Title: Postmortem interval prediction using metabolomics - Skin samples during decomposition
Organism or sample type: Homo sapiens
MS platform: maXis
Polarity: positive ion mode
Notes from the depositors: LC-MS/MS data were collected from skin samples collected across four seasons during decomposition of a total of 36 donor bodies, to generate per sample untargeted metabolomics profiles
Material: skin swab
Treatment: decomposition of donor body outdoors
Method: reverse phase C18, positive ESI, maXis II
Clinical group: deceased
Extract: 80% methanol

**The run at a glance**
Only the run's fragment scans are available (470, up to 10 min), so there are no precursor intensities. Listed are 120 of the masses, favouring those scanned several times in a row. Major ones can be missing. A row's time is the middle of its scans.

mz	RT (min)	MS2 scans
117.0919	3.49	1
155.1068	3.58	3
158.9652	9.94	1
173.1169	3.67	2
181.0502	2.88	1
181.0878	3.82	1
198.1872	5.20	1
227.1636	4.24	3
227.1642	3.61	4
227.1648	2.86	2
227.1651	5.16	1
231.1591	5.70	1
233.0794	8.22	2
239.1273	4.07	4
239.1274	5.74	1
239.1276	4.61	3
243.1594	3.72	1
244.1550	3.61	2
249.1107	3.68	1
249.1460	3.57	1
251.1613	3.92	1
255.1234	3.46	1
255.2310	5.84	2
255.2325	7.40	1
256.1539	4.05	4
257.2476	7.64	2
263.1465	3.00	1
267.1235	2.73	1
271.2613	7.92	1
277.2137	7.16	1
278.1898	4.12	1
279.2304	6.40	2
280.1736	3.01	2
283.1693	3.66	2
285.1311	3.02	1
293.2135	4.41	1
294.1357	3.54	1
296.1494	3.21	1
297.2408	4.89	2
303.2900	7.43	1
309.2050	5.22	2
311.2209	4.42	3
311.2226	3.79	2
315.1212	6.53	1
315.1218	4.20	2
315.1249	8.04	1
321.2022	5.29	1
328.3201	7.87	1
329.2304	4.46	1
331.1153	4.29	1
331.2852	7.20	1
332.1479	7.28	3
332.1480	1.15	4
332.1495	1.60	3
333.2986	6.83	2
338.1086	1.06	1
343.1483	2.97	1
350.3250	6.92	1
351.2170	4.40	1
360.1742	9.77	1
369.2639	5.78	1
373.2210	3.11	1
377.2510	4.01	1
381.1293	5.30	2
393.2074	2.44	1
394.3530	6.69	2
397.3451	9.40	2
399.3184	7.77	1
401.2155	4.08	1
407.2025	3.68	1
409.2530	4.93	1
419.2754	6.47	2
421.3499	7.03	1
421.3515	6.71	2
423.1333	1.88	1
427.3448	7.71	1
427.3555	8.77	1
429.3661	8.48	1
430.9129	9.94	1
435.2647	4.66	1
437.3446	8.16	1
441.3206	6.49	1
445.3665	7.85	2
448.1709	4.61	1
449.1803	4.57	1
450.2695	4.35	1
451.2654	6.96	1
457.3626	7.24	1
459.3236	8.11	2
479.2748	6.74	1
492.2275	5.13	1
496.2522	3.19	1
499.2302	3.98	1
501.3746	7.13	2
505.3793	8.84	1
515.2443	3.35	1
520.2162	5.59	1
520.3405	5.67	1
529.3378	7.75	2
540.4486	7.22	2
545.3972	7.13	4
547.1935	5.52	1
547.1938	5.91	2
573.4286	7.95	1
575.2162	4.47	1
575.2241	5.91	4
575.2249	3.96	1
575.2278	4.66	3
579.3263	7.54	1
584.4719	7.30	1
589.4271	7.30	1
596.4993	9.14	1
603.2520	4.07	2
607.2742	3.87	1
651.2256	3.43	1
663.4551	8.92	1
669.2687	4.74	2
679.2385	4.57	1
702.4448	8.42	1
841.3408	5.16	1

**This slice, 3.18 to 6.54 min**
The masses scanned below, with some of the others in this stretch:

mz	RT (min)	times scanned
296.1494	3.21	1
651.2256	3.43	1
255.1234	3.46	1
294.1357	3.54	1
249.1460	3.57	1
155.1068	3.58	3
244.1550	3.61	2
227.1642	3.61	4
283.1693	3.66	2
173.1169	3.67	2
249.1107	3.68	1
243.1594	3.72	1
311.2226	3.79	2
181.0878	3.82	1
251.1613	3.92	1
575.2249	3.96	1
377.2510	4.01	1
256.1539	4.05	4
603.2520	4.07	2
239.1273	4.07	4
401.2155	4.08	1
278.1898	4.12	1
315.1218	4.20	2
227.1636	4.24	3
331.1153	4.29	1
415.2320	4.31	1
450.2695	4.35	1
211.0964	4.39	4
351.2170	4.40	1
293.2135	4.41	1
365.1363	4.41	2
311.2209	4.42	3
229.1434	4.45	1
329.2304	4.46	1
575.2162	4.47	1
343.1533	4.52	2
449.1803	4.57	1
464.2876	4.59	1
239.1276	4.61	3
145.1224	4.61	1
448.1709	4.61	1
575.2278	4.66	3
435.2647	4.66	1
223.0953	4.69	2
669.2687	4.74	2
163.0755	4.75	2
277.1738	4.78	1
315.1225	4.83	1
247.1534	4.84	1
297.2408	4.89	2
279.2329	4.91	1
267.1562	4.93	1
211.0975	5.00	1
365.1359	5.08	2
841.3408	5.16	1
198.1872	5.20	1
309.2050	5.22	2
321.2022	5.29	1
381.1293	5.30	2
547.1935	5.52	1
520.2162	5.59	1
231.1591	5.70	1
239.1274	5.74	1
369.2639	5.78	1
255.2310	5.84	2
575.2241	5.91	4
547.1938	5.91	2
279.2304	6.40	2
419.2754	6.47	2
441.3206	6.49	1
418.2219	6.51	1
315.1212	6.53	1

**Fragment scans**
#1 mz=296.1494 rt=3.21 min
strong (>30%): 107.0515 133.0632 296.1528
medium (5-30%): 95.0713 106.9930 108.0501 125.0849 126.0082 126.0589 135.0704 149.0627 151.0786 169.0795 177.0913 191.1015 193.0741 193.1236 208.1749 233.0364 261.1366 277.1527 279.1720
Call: No confident formula. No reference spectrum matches.

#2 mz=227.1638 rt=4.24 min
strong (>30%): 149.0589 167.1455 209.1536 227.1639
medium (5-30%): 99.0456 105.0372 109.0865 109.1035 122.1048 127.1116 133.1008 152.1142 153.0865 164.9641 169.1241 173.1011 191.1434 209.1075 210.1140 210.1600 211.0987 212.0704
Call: Likely formula C13H22O3 ([M+H]+, ion C13H23O3+).

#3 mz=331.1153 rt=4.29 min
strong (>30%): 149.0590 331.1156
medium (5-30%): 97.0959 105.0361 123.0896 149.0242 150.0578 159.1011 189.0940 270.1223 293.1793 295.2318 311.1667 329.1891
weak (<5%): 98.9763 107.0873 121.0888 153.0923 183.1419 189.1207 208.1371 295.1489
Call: Likely formula C18H18O6 ([M+H]+, ion C18H19O6+). A better scan would help confirm this. (p = 0.74).
Annotated peaks: m/z 107.0873 C8H11+ | m/z 149.0242 C8H5O3+ | m/z 149.0590 C9H9O2+ | m/z 153.0923 C9H13O2+ | m/z 331.1156 C18H19O6+ precursor

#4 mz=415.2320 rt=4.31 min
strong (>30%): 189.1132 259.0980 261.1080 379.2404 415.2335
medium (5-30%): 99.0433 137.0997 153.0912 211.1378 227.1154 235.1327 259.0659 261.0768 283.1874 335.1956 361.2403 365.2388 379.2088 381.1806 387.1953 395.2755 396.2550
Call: Best ion formula, uncertain: C21H35O8+. Another ion of the same compound would help confirm this. Much of the strong signal is not assigned to this ion.

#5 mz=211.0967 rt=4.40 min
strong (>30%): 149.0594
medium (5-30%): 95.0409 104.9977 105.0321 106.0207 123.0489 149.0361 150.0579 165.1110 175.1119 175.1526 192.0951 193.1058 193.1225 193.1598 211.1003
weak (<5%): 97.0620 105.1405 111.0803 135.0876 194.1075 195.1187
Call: Likely 2-(2-Hydroxyethoxy)ethyl benzoate, O=C(OCCOCCO)c1ccccc1 (C11H14O4, [M+H]+). (p = 0.77). Likely class: Benzene and substituted derivatives. A better scan would help confirm this.
Annotated peaks: m/z 105.0321 C7H5O+ benzoyl | m/z 111.0803 C7H11O+ | m/z 149.0594 C9H9O2+
Possible structures for C11H14O4 [M+H]+ (probability): 2-(2-Hydroxyethoxy)ethyl benzoate, O=C(OCCOCCO)c1ccccc1 (0.77) | something else (0.23)

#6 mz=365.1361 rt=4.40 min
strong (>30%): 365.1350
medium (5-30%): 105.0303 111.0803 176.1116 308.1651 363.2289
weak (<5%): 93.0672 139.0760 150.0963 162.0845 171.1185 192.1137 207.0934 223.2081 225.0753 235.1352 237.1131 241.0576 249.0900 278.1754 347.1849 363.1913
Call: The ion is C20H22NaO5+. Another ion of the same compound would help confirm this.

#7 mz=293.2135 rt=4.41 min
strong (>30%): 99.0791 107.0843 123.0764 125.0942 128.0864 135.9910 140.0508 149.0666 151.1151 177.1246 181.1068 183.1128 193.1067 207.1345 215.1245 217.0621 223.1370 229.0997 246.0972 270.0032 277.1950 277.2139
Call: Best ion formula, uncertain: C18H29O3+. A better scan would help confirm this. Much of the strong signal is not assigned to this ion.

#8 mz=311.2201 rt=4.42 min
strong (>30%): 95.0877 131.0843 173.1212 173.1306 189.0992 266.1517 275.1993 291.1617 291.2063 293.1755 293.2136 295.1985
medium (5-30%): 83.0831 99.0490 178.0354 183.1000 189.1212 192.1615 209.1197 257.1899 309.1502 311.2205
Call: Best ion formula, uncertain: C18H31O4+. Much of the strong signal is not assigned to this ion.

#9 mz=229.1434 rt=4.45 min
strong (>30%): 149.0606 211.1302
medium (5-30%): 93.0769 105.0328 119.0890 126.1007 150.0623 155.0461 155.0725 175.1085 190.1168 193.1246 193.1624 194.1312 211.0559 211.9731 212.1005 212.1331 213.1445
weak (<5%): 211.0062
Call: Best ion formula, uncertain: C12H21O4+. A better scan would help confirm this.

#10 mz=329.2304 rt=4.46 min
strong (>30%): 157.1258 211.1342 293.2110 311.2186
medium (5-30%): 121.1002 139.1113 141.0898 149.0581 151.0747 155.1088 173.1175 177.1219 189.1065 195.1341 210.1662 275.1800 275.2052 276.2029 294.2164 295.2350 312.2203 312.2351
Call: Likely formula C18H32O5 ([M+H]+, ion C18H33O5+). (p = 0.79).
Annotated peaks: m/z 121.1002 C9H13+ | m/z 139.1113 C9H15O+ | m/z 141.0898 C8H13O2+ | m/z 149.0581 C9H9O2+ | m/z 151.0747 C9H11O2+ | m/z 173.1175 C9H17O3+ | m/z 211.1342 C12H19O3+ | m/z 293.2110 C18H29O3+ | m/z 311.2186 C18H31O4+

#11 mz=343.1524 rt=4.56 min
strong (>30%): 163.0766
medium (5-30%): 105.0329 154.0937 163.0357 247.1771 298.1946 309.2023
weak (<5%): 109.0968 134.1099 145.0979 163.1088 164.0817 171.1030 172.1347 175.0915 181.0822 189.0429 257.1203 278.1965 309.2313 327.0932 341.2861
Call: Tentatively Di(propylene glycol) dibenzoate, CC(COCC(C)OC(=O)c1ccccc1)OC(=O)c1ccccc1 (C20H22O5, [M+H]+). (p = 0.54).
Annotated peaks: m/z 105.0329 C7H5O+ | m/z 163.0766 C10H11O2+ | m/z 171.1030 C9H15O3+ | m/z 257.1203 C16H17O3+
Possible structures for C20H22O5 [M+H]+ (probability): Di(propylene glycol) dibenzoate, CC(COCC(C)OC(=O)c1ccccc1)OC(=O)c1ccccc1 (0.54) | 2-(2-benzoyloxypropoxy)propyl benzoate, CC(COC(=O)c1ccccc1)OCC(C)OC(=O)c1ccccc1 (0.09) | 3-(3-benzoyloxypropoxy)propyl benzoate, O=C(OCCCOCCCOC(=O)c1ccccc1)c1ccccc1 (0.05) | something else (0.32)

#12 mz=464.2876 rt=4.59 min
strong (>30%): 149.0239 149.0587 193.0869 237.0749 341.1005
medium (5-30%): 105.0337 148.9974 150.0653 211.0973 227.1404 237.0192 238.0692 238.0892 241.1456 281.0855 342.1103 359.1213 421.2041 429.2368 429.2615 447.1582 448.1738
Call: Best ion formula, uncertain: C22H42NO9+. Another ion of the same compound would help confirm this. (p = 0.51).
Annotated peaks: m/z 105.0337 C7H5O+ | m/z 149.0239 C8H5O3+ | m/z 149.0587 C9H9O2+ | m/z 193.0869 C11H13O3+ | m/z 211.0973 C11H15O4+ | m/z 237.0749 C12H13O5+ | m/z 238.0692 C11H12NO5+ | m/z 241.1456 C13H21O4+ | m/z 281.0855 C10H17O9+

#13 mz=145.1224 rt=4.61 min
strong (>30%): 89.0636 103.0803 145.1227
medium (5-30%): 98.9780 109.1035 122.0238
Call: The ion is C8H17O2+. A better scan would help confirm this.

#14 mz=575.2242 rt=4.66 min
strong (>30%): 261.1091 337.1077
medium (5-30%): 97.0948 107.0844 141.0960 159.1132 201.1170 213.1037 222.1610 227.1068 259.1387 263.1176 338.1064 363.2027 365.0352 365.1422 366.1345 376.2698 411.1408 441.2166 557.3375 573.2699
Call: Likely formula C31H36O9 ([M+Na]+, ion C31H36NaO9+). A better scan would help confirm this. (p = 0.70).
Annotated peaks: m/z 261.1091 C13H18NaO4+ | m/z 365.1422 C22H21O5+

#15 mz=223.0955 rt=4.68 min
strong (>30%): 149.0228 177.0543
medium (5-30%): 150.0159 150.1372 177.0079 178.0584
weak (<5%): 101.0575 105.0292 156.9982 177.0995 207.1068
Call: Likely Diethyl phthalate, CCOC(=O)c1ccccc1C(=O)OCC (C12H14O4, [M+H]+). A better scan would help confirm this. (p = 0.71).
Annotated peaks: m/z 149.0228 C8H5O3+ | m/z 177.0543 C10H9O3+
Possible structures for C12H14O4 [M+H]+ (probability): Diethyl phthalate, CCOC(=O)c1ccccc1C(=O)OCC (0.71) | 3,3-diethoxy-2-benzofuran-1-one, CCOC1(OCC)OC(=O)c2ccccc21 (0.05) | something else (0.24)

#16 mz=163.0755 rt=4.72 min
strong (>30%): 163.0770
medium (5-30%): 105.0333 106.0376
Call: Tentatively Benzoylacetone, CC(=O)CC(=O)c1ccccc1 (C10H10O2, [M+H]+). (p = 0.50).
Annotated peaks: m/z 105.0333 C7H5O+ | m/z 163.0770 C10H11O2+ precursor
Possible structures for C10H10O2 [M+H]+ (probability): Benzoylacetone, CC(=O)CC(=O)c1ccccc1 (0.50) | Allyl benzoate, C=CCOC(=O)c1ccccc1 (0.14) | something else (0.36)

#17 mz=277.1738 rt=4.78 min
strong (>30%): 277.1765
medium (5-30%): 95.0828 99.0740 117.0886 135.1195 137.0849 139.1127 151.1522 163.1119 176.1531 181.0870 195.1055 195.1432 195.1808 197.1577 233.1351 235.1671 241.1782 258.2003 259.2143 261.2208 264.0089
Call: Best ion formula, uncertain: C15H26NaO3+. A better scan would help confirm this.

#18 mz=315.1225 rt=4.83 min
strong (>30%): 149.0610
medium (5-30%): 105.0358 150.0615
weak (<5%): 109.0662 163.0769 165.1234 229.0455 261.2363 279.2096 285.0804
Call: Likely Diethylene glycol dibenzoate, O=C(OCCOCCOC(=O)c1ccccc1)c1ccccc1 (C18H18O5, [M+H]+). A better scan would help confirm this. (p = 0.87).
Annotated peaks: m/z 149.0610 C9H9O2+
Possible structures for C18H18O5 [M+H]+ (probability): Diethylene glycol dibenzoate, O=C(OCCOCCOC(=O)c1ccccc1)c1ccccc1 (0.87) | something else (0.13)

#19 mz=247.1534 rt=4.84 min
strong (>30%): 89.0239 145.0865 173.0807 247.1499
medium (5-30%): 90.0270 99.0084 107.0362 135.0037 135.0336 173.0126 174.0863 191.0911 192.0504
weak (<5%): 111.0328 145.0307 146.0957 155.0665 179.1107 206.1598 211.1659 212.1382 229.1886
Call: Likely formula C12H22O5 ([M+H]+, ion C12H23O5+). A better scan would help confirm this. (p = 0.93).
Annotated peaks: m/z 89.0239 C3H5O3+ | m/z 99.0084 C4H3O3+ | m/z 145.0865 C7H13O3+ | m/z 173.0807 C8H13O4+ | m/z 191.0911 C8H15O5+
Possible structures for C12H22O5 [M+H]+ (probability): dibutyl (s)-malate, CCCCOC(=O)CC(O)C(=O)OCCCC (0.17) | butyl 2-(2-butoxy-2-oxoethoxy)acetate, CCCCOC(=O)COCC(=O)OCCCC (0.05) | something else (0.78)

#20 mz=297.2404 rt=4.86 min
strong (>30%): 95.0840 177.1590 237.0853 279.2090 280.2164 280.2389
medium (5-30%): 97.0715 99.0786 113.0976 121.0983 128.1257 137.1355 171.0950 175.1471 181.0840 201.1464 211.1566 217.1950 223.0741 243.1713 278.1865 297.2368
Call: Best ion formula, uncertain: C18H33O3+. A better scan would help confirm this. Much of the strong signal is not assigned to this ion.

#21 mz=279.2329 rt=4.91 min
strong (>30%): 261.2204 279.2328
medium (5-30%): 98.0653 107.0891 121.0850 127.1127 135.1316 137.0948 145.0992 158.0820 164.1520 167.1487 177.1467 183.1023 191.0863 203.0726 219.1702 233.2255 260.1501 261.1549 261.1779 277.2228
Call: The ion is C18H31O2+. A better scan would help confirm this. Much of the strong signal is not assigned to this ion.

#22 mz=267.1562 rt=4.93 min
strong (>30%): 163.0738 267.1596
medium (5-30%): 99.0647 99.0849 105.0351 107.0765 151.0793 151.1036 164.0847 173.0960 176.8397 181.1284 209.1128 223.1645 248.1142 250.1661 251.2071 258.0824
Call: Best ion formula, uncertain: C15H23O4+. A better scan would help confirm this.

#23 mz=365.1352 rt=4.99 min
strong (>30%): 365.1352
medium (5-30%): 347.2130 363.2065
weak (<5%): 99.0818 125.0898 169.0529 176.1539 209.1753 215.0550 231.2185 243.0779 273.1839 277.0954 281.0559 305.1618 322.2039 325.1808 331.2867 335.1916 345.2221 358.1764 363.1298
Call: The ion is C20H22NaO5+. Another ion of the same compound would help confirm this.

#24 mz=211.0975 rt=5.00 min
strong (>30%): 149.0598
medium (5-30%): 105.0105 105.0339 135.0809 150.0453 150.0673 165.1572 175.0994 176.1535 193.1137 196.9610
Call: Likely 2-(2-Hydroxyethoxy)ethyl benzoate, O=C(OCCOCCO)c1ccccc1 (C11H14O4, [M+H]+). (p = 0.76). Likely class: Benzene and substituted derivatives. A better scan would help confirm this.
Annotated peaks: m/z 105.0339 C7H5O+ benzoyl | m/z 135.0809 C9H11O+ | m/z 149.0598 C9H9O2+
Possible structures for C11H14O4 [M+H]+ (probability): 2-(2-Hydroxyethoxy)ethyl benzoate, O=C(OCCOCCO)c1ccccc1 (0.76) | something else (0.24)

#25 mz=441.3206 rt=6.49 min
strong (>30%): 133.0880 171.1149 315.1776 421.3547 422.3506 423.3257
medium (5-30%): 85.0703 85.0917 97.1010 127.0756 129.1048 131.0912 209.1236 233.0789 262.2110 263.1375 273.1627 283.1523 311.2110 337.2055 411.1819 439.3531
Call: Fragments with one fitting formula: 97.1010 C7H13+. No confident formula. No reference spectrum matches.

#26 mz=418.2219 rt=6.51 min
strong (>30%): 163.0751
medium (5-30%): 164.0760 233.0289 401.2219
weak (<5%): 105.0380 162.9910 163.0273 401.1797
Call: Best ion formula, uncertain: C23H32NO6+. (p = 0.81).
Annotated peaks: m/z 163.0751 C10H11O2+

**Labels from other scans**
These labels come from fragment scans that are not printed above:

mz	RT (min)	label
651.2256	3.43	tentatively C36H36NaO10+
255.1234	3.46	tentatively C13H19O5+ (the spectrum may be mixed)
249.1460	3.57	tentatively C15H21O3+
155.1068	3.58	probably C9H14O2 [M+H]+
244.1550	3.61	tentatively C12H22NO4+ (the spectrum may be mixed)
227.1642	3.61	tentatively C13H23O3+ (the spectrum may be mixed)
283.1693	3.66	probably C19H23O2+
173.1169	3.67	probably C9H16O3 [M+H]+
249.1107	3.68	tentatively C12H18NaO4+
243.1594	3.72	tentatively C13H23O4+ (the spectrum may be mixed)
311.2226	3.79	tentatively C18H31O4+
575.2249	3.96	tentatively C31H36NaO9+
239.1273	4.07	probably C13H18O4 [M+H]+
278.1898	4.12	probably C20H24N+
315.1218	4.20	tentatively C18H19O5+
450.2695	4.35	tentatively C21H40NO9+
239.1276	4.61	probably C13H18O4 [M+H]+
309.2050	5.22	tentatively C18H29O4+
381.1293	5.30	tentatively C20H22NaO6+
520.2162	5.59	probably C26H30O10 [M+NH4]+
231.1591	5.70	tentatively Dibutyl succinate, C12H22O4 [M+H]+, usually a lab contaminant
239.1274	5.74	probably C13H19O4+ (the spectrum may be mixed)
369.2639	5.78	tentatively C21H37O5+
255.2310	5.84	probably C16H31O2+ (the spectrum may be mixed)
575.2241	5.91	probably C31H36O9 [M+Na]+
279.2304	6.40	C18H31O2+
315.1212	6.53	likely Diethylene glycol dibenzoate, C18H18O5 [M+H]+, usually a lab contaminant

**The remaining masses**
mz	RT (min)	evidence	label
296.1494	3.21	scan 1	unassigned
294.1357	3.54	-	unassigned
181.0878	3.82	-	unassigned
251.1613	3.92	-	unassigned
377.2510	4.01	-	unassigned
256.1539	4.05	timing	probably [M+NH4]+ of the molecule that gives 239.1273 (C13H18O4)
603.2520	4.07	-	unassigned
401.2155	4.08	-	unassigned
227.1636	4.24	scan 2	probably C13H22O3 [M+H]+
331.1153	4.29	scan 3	probably C18H18O6 [M+H]+
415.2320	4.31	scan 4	tentatively C21H35O8+ (the spectrum may be mixed)
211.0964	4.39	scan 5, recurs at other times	likely 2-(2-Hydroxyethoxy)ethyl benzoate, C11H14O4 [M+H]+, usually a lab contaminant (perhaps background, or a peak's tail)
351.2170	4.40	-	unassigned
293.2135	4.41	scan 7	tentatively C18H29O3+ (the spectrum may be mixed)
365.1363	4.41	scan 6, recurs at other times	probably C20H22NaO5+ (perhaps background, or a peak's tail)
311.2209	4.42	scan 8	tentatively C18H31O4+ (the spectrum may be mixed)
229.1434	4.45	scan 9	tentatively C12H21O4+
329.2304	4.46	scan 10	probably C18H32O5 [M+H]+
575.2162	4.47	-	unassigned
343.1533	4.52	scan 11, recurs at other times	tentatively Di(propylene glycol) dibenzoate, C20H22O5 [M+H]+, usually a lab contaminant (perhaps background, or a peak's tail)
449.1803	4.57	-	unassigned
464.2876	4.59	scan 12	tentatively C22H42NO9+
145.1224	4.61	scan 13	probably C8H17O2+
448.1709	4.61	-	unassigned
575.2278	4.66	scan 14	probably C31H36O9 [M+Na]+
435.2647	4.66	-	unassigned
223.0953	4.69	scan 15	likely Diethyl phthalate, C12H14O4 [M+H]+, usually a lab contaminant
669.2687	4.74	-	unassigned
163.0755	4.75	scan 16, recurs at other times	tentatively Benzoylacetone, C10H10O2 [M+H]+ (perhaps background, or a peak's tail)
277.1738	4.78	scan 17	tentatively C15H26NaO3+
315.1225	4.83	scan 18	likely Diethylene glycol dibenzoate, C18H18O5 [M+H]+, usually a lab contaminant
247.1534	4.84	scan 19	probably C12H22O5 [M+H]+
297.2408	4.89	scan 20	tentatively C18H33O3+ (the spectrum may be mixed)
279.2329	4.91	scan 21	probably C18H31O2+ (the spectrum may be mixed)
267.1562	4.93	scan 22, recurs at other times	tentatively C15H23O4+ (perhaps background, or a peak's tail)
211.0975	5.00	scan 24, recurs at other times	likely 2-(2-Hydroxyethoxy)ethyl benzoate, C11H14O4 [M+H]+, usually a lab contaminant (perhaps background, or a peak's tail)
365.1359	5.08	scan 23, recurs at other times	probably C20H22NaO5+ (perhaps background, or a peak's tail)
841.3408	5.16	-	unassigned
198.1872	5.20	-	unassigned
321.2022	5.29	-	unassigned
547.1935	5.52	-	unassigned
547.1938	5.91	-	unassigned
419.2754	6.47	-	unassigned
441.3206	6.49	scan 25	unassigned
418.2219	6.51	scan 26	tentatively C23H32NO6+

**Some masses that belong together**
- At 4.07 min, 2 masses probably come from one molecule, C13H18O4: 239.1273 [M+H]+ and 256.1539 [M+NH4]+.